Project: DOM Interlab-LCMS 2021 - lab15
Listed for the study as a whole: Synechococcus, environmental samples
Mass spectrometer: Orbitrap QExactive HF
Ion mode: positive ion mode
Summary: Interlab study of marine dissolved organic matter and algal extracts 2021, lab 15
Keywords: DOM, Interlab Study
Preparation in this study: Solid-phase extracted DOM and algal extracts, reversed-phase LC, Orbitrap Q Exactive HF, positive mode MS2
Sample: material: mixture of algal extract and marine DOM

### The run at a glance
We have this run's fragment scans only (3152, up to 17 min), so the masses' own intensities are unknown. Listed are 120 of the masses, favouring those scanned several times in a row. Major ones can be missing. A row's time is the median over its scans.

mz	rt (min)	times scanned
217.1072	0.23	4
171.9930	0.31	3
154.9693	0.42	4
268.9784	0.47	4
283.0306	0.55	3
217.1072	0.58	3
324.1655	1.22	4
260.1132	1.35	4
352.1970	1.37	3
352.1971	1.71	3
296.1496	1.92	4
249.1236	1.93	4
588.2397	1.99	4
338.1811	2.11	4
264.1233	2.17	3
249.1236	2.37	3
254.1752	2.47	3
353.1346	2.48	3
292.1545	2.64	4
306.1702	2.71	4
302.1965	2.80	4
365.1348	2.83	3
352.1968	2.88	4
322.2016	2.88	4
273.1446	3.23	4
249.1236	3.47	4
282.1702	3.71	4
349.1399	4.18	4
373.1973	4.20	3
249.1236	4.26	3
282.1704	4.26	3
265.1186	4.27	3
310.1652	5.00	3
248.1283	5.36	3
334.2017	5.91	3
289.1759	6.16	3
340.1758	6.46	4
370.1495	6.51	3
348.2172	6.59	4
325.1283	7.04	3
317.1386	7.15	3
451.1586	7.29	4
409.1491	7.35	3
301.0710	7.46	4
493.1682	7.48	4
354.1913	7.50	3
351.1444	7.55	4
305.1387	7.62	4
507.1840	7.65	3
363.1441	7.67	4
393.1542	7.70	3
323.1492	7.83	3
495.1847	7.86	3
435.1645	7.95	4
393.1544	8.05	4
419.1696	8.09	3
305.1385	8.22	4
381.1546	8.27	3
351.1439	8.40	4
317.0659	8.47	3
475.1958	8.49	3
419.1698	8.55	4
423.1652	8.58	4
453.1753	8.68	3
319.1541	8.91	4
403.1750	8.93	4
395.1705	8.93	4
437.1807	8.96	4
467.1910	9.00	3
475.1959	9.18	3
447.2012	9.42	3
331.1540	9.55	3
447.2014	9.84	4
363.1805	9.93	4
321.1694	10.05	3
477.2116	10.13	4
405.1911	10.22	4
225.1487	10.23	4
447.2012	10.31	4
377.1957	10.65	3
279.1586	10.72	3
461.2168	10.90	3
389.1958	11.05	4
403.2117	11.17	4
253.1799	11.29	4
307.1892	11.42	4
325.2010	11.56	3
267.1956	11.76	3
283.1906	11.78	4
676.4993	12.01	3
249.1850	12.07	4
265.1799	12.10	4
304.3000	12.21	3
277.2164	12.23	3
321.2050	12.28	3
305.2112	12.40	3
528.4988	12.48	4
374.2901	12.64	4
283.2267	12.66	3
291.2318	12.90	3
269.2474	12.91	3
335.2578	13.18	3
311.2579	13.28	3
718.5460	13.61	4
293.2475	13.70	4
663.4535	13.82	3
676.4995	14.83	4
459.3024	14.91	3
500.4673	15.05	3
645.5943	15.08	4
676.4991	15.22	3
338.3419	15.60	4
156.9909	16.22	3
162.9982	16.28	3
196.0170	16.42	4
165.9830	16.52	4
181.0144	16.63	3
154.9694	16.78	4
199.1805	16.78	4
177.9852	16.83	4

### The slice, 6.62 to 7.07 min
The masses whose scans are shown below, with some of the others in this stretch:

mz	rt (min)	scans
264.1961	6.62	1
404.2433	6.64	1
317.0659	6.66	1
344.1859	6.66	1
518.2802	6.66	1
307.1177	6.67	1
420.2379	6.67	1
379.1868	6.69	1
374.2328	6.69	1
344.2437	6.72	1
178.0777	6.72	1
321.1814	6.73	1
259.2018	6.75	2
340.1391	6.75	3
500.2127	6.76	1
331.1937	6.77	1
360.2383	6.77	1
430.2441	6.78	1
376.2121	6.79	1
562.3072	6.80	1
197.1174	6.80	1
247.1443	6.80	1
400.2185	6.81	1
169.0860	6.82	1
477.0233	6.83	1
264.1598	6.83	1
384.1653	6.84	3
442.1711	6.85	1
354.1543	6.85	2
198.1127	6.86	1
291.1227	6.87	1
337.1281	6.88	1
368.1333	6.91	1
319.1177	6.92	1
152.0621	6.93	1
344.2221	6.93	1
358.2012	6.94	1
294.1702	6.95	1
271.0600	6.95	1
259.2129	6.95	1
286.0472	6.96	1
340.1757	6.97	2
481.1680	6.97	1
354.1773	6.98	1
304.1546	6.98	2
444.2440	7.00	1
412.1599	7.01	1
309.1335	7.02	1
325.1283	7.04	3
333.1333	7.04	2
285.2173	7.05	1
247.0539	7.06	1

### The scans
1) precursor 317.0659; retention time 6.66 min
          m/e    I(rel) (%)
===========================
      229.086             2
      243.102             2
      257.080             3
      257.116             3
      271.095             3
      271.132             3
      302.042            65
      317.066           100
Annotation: The ion is C16H13O7+.
Fragment ions: 317.066 = C16H13O7+ precursor; 302.042 = C15H10O7+•

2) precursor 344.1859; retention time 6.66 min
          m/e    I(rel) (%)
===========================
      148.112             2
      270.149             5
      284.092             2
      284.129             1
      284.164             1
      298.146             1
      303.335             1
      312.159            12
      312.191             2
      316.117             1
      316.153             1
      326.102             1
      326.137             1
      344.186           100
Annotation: Ion formula probably C20H26NO4+.
Fragment ions: 344.186 = C20H26NO4+ precursor; 312.159 = C19H22NO3+ (loss of CH4O); 284.129 = C17H18NO3+ (loss of C3H8O); 270.149 = C17H20NO2+ (loss of C3H6O2); 148.112 = C10H14N+

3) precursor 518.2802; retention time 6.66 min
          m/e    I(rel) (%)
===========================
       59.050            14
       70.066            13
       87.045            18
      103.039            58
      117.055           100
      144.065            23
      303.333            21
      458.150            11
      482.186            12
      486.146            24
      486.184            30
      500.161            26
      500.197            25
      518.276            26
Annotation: Ion formula probably C21H44NO13+. Class: Carboxylic acids and derivatives. This scan alone may not settle the call.
Fragment ions: 117.055 = C5H9O3+; 103.039 = C4H7O3+; 87.045 = C4H7O2+; 59.050 = C3H7O+

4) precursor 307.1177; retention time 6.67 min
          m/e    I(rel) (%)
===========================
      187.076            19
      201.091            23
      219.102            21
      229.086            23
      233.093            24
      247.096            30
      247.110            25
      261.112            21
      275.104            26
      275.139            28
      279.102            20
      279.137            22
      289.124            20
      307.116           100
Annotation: The ion is C16H19O6+.
Fragment ions: 307.116 = C16H19O6+ precursor; 261.112 = C15H17O4+ (loss of CH2O2); 247.096 = C14H15O4+ (loss of C2H4O2); 229.086 = C14H13O3+ (loss of C2H6O3); 219.102 = C13H15O3+ (loss of C3H4O3); 201.091 = C13H13O2+; 187.076 = C12H11O2+

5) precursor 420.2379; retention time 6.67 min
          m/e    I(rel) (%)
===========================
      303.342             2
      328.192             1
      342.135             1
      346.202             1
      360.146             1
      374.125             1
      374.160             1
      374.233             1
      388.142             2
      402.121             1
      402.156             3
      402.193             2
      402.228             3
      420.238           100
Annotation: Ion C23H34NO6+, likely [M+H]+ of C23H33NO6; structure open.

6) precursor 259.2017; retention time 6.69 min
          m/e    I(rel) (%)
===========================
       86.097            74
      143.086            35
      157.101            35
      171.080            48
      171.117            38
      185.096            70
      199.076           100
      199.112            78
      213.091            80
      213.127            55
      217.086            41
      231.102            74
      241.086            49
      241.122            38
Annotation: Ion formula probably C13H27N2O3+. This spectrum alone may not be enough to confirm it.

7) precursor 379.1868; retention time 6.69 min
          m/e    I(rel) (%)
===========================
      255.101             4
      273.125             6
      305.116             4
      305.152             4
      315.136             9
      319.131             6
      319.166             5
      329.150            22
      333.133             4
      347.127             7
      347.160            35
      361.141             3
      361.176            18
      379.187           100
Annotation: Ion formula probably C19H27N2O6+.
Fragment ions: 379.187 = C19H27N2O6+ precursor; 347.160 = C18H23N2O5+ (loss of CH4O); 329.150 = C18H21N2O4+; 319.166 = C17H23N2O4+ (loss of C2H4O2); 319.131 = C16H19N2O5+ (loss of C3H8O)

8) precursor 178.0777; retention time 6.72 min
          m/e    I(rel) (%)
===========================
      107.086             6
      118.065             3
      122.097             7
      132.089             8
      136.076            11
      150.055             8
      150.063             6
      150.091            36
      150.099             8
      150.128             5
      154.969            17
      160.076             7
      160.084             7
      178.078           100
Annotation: No confident formula. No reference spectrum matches.

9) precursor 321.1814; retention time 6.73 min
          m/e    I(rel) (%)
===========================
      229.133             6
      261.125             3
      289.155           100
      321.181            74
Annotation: Reads as metal adduct ion.

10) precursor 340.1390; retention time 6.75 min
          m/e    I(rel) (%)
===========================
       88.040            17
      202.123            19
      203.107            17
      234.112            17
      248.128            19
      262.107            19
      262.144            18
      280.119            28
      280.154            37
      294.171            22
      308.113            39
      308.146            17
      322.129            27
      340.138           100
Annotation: Ion C16H22NO7+, likely [M+H]+ of C16H21NO7; structure open.
Fragment ions: 340.138 = C16H22NO7+ precursor; 322.129 = C16H20NO6+ (loss of H2O); 308.113 = C15H18NO6+ (loss of CH4O); 280.119 = C14H18NO5+ (loss of C2H4O2); 262.144 = C15H20NO3+ (loss of CH2O4); 262.107 = C14H16NO4+ (loss of C2H6O3); 248.128 = C14H18NO3+ (loss of C2H4O4); 234.112 = C13H16NO3+; 203.107 = C13H15O2+; 202.123 = C13H16NO+; 88.040 = C3H6NO2+

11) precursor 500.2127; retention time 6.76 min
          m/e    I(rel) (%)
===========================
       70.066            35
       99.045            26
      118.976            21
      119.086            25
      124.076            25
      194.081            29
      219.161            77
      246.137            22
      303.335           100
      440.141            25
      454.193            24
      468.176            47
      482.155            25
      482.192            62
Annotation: Small ions: 124.076 C7H10NO+, 119.086 C9H11+, 99.045 C5H7O2+. No confident formula. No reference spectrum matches.

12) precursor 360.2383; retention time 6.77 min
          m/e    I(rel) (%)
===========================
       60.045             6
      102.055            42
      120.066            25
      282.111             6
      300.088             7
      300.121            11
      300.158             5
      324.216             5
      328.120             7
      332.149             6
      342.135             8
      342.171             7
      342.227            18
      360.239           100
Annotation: Ion C18H34NO6+, likely [M+H]+ of C18H33NO6; structure open.

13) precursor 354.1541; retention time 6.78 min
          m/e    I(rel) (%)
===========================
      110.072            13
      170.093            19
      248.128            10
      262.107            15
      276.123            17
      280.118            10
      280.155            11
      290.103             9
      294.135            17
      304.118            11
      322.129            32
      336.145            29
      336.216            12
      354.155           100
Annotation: Ion C17H24NO7+, likely [M+H]+ of C17H23NO7; structure open. This scan alone may not settle the call.
Fragment ions: 354.155 = C17H24NO7+ precursor; 336.145 = C17H22NO6+ (loss of H2O); 322.129 = C16H20NO6+ (loss of CH4O); 304.118 = C16H18NO5+; 294.135 = C15H20NO5+ (loss of C2H4O2); 290.103 = C15H16NO5+; 280.155 = C15H22NO4+ (loss of C2H2O3); 276.123 = C15H18NO4+ (loss of C2H6O3); 262.107 = C14H16NO4+ (loss of C3H8O3); 248.128 = C14H18NO3+

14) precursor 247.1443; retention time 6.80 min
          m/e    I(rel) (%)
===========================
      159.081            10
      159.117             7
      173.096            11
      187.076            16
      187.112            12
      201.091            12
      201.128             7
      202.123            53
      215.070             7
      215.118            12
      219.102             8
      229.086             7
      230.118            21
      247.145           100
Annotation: The ion is C14H19N2O2+.
Fragment ions: 247.145 = C14H19N2O2+ precursor; 230.118 = C14H16NO2+ (loss of NH3); 215.118 = C13H15N2O+ (loss of CH4O); 202.123 = C13H16NO+ (loss of CH3NO); 201.091 = C13H13O2+ (loss of CH6N2); 187.112 = C13H15O+ (loss of CH4N2O); 187.076 = C12H11O2+ (loss of C2H8N2); 173.096 = C12H13O+ (loss of C2H6N2O); 159.117 = C12H15+ (loss of C2H4N2O2); 159.081 = C11H11O+ (loss of C3H8N2O)

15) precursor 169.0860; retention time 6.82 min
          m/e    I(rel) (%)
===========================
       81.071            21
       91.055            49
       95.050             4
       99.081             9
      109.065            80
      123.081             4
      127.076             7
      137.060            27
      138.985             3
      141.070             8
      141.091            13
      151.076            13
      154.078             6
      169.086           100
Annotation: The ion is C9H13O3+.
Fragment ions: 169.086 = C9H13O3+ precursor; 151.076 = C9H11O2+ (loss of H2O); 141.091 = C8H13O2+ (loss of CO); 137.060 = C8H9O2+ (loss of CH4O); 127.076 = C7H11O2+ (loss of C2H2O); 123.081 = C8H11O+ (loss of CH2O2); 109.065 = C7H9O+ (loss of C2H4O2); 99.081 = C6H11O+ (loss of C3H2O2); 95.050 = C6H7O+ (loss of C3H6O2); 91.055 = C7H7+ (loss of C2H6O3); 81.071 = C6H9+ (loss of C3H4O3)

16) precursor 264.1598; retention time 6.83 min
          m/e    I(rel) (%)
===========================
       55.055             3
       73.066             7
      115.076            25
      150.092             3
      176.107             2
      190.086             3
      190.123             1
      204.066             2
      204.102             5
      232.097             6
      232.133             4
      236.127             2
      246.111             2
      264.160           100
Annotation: The ion is C15H22NO3+.
Fragment ions: 264.160 = C15H22NO3+ precursor; 232.133 = C14H18NO2+ (loss of CH4O); 204.102 = C12H14NO2+ (loss of C3H8O); 190.123 = C12H16NO+ (loss of C3H6O2); 190.086 = C11H12NO2+ (loss of C4H10O); 176.107 = C11H14NO+ (loss of C4H8O2); 150.092 = C9H12NO+; 115.076 = C6H11O2+; 73.066 = C4H9O+; 55.055 = C4H7+

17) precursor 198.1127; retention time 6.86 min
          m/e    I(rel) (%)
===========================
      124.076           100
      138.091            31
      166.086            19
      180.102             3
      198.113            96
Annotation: Ion C10H16NO3+, likely [M+H]+ of C10H15NO3; structure open.
Fragment ions: 198.113 = C10H16NO3+ precursor; 166.086 = C9H12NO2+ (loss of CH4O); 138.091 = C8H12NO+ (loss of C2H4O2); 124.076 = C7H10NO+ (loss of C3H6O2)

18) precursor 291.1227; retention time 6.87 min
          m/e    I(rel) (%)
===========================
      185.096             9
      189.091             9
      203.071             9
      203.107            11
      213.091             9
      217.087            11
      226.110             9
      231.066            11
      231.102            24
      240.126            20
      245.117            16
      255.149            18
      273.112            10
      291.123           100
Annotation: The ion is C16H19O5+.
Fragment ions: 291.123 = C16H19O5+ precursor; 273.112 = C16H17O4+ (loss of H2O); 245.117 = C15H17O3+ (loss of CH2O2); 231.102 = C14H15O3+ (loss of C2H4O2); 231.066 = C13H11O4+ (loss of C3H8O); 217.087 = C13H13O3+ (loss of C3H6O2); 213.091 = C14H13O2+ (loss of C2H6O3); 203.107 = C13H15O2+ (loss of C3H4O3); 203.071 = C12H11O3+ (loss of C4H8O2); 189.091 = C12H13O2+; 185.096 = C13H13O+

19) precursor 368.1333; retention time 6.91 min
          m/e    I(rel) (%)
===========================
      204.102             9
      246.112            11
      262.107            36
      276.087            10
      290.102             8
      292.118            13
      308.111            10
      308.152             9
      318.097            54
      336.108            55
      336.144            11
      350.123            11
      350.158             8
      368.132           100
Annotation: Losses from the precursor: H2O to 350.123, CH4O to 336.108. No confident formula. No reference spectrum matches.

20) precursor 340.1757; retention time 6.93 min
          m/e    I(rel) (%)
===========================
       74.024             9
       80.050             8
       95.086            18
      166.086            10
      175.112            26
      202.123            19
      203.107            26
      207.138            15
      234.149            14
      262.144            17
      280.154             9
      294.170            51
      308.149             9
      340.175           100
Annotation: Ion C17H26NO6+, likely [M+H]+ of C17H25NO6; structure open. Class: Carboxylic acids and derivatives.
Fragment ions: 340.175 = C17H26NO6+ precursor; 294.170 = C16H24NO4+ (loss of CH2O2); 280.154 = C15H22NO4+ (loss of C2H4O2); 262.144 = C15H20NO3+ (loss of C2H6O3); 234.149 = C14H20NO2+; 207.138 = C13H19O2+; 203.107 = C13H15O2+; 202.123 = C13H16NO+; 175.112 = C12H15O+; 166.086 = C9H12NO2+; 95.086 = C7H11+; 80.050 = C5H6N+; 74.024 = C2H4NO2+

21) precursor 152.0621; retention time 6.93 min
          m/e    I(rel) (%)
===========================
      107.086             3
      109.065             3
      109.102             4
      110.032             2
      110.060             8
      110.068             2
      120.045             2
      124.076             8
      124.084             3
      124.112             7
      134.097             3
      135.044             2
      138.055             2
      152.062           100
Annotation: No confident formula. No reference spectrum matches.

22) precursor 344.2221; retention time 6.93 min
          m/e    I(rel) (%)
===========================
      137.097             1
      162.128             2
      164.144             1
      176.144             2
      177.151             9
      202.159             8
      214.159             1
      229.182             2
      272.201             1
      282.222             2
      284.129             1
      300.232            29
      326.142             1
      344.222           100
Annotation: Ion C21H30NO3+, likely [M+H]+ of C21H29NO3; structure open. Class: Pyridines and derivatives.
Fragment ions: 344.222 = C21H30NO3+ precursor; 300.232 = C20H30NO+ (loss of CO2); 282.222 = C20H28N+ (loss of CH2O3); 214.159 = C15H20N+; 202.159 = C14H20N+; 177.151 = C12H19N+•; 176.144 = C12H18N+; 162.128 = C11H16N+

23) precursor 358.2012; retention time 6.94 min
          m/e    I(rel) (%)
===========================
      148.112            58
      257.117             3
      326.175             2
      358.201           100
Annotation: The ion is C21H28NO4+.
Fragment ions: 358.201 = C21H28NO4+ precursor; 257.117 = C16H17O3+; 148.112 = C10H14N+

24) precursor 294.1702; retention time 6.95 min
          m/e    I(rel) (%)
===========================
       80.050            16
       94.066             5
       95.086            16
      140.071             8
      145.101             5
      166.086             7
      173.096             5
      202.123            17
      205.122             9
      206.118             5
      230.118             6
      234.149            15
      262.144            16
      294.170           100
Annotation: The ion is C16H24NO4+.
Fragment ions: 294.170 = C16H24NO4+ precursor; 262.144 = C15H20NO3+ (loss of CH4O); 234.149 = C14H20NO2+ (loss of C2H4O2); 230.118 = C14H16NO2+; 206.118 = C12H16NO2+ (loss of C4H8O2); 205.122 = C13H17O2+ (loss of C3H7NO2); 202.123 = C13H16NO+ (loss of C3H8O3); 173.096 = C12H13O+; 166.086 = C9H12NO2+; 145.101 = C11H13+; 140.071 = C7H10NO2+; 95.086 = C7H11+; 94.066 = C6H8N+; 80.050 = C5H6N+

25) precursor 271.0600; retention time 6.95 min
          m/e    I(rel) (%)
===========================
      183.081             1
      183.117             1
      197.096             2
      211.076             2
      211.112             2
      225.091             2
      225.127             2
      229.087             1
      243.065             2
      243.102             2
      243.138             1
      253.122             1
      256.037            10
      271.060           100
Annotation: The ion is C15H11O5+.
Fragment ions: 271.060 = C15H11O5+ precursor; 256.037 = C14H8O5+•; 243.065 = C14H11O4+ (loss of CO); 183.081 = C13H11O+ (loss of C2O4)

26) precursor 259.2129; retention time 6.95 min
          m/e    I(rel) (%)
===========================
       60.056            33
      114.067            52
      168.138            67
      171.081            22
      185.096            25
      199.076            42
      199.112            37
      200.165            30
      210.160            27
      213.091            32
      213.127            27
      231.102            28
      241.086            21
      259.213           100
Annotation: Small ions: 168.138 C10H18NO+, 114.067 C4H8N3O+. No confident formula. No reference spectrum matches.

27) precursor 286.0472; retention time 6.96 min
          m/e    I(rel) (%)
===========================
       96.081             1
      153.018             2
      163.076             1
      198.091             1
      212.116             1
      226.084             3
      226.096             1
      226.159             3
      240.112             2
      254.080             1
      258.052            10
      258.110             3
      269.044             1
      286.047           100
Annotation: Losses from the precursor: CO to 258.052. Small ions: 96.081 C6H10N+. No confident formula. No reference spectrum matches.

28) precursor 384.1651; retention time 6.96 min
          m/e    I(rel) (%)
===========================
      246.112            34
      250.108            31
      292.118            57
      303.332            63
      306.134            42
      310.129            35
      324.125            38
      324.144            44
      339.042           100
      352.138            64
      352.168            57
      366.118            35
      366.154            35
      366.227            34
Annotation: Ion formula probably C18H26NO8+. This scan alone may not settle the call.

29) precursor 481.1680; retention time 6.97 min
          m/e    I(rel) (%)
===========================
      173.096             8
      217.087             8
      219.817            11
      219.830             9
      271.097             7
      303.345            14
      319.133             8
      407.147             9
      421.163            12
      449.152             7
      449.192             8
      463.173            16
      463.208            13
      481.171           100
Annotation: Ion formula probably C21H30NaO11+. Another ion of the same compound would help confirm this.

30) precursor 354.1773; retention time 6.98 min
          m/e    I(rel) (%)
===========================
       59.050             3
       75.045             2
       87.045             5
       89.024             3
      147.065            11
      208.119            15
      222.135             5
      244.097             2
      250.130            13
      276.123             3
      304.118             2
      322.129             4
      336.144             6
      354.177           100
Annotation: Ion formula probably C15H24N5O5+.
Fragment ions: 354.177 = C15H24N5O5+ precursor; 336.144 = C15H20N4O5+•; 322.129 = C14H18N4O5+•; 304.118 = C14H16N4O4+•; 250.130 = C11H16N5O2+; 222.135 = C10H16N5O+; 208.119 = C9H14N5O+; 147.065 = C6H11O4+; 89.024 = C3H5O3+; 87.045 = C4H7O2+; 75.045 = C3H7O2+; 59.050 = C3H7O+

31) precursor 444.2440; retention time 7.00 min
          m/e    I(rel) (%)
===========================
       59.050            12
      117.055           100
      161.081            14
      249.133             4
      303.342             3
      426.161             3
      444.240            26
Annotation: Ion C18H38NO11+, likely [M+NH4]+ of C18H34O11; structure open. Class: Carboxylic acids and derivatives.
Chance of each structure for C18H34O11 [M+NH4]+: 0.46 COC(=O)COCCOCCOCCOCCOCCOCCOCC(=O)OC; 0.05 O=C(O)CCOCCOCCOCCOCCOCCOCCOCCC(=O)O; 0.49 other
Fragment ions: 161.081 = C7H13O4+; 117.055 = C5H9O3+; 59.050 = C3H7O+

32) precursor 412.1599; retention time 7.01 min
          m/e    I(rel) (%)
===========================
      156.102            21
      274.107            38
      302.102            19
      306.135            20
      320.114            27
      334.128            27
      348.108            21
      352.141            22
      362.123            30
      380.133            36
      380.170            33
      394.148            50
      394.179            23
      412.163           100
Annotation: Small ions: 156.102 C8H14NO2+. No confident formula. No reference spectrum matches.

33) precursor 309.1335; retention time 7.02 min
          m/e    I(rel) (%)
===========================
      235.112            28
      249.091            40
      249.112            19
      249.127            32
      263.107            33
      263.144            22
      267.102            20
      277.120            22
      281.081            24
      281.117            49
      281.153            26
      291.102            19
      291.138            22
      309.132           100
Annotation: The ion is C16H21O6+. Another ion of the same compound would help confirm this.

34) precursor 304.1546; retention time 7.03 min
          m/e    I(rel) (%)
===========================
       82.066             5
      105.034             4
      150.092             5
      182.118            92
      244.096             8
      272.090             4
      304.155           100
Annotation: Cocaine, C17H21NO4, [M+H]+, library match (level 2). SMILES COC(=O)C1C(OC(=O)c2ccccc2)CC2CCC1N2C. Class: Benzenoids / Benzene and substituted derivatives.
Fragment ions: 304.155 = C17H22NO4+ precursor; 182.118 = C10H16NO2+; 150.092 = C9H12NO+; 105.034 = C7H5O+ benzoyl; 82.066 = C5H8N+

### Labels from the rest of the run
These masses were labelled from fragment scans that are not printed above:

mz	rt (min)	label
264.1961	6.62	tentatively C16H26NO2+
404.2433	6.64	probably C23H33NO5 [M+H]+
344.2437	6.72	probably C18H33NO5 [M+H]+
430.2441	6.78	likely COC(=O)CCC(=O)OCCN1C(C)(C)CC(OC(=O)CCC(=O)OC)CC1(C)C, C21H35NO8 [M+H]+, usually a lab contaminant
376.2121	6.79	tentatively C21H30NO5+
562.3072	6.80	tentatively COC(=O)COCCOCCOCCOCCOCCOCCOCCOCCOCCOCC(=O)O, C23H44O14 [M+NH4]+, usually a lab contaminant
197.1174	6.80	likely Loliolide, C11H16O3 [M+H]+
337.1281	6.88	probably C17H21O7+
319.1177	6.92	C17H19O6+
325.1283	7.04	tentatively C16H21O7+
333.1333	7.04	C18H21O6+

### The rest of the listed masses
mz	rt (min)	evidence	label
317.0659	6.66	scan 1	C16H13O7+
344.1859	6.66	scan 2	tentatively C20H26NO4+
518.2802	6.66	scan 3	tentatively C21H44NO13+
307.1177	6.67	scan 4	C16H19O6+
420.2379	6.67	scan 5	probably C23H33NO6 [M+H]+
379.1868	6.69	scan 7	tentatively C19H27N2O6+
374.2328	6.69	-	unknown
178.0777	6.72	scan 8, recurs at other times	unknown (perhaps background, or a peak's tail)
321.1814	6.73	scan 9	probably a metal adduct ion
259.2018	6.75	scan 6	tentatively C13H27N2O3+
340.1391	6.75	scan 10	probably C16H21NO7 [M+H]+
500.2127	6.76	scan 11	unknown
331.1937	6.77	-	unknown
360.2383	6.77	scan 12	probably C18H33NO6 [M+H]+
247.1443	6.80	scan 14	C14H19N2O2+
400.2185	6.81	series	probably a PEG-type polymer or detergent, in a series 44.026 Da apart in neutral mass
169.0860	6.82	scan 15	C9H13O3+
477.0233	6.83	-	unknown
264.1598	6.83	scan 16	C15H22NO3+
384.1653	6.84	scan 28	tentatively C18H26NO8+
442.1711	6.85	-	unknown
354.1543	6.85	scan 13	probably C17H23NO7 [M+H]+
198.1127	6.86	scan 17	probably C10H15NO3 [M+H]+
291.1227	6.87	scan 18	C16H19O5+
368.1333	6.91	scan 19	unknown
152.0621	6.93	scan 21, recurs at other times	unknown (perhaps background, or a peak's tail)
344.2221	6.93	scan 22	probably C21H29NO3 [M+H]+
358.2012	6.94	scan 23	C21H28NO4+
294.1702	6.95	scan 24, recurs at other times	C16H24NO4+ (perhaps background, or a peak's tail)
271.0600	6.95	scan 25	C15H11O5+
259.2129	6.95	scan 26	unknown
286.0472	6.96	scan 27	unknown
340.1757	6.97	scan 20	probably C17H25NO6 [M+H]+
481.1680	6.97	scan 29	tentatively C21H30NaO11+
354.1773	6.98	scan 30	tentatively C15H24N5O5+
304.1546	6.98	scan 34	putatively Cocaine, C17H21NO4 [M+H]+
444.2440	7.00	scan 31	probably C18H34O11 [M+NH4]+, in a PEG-type series, so probably a contaminant
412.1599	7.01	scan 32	unknown
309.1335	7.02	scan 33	probably C16H21O6+
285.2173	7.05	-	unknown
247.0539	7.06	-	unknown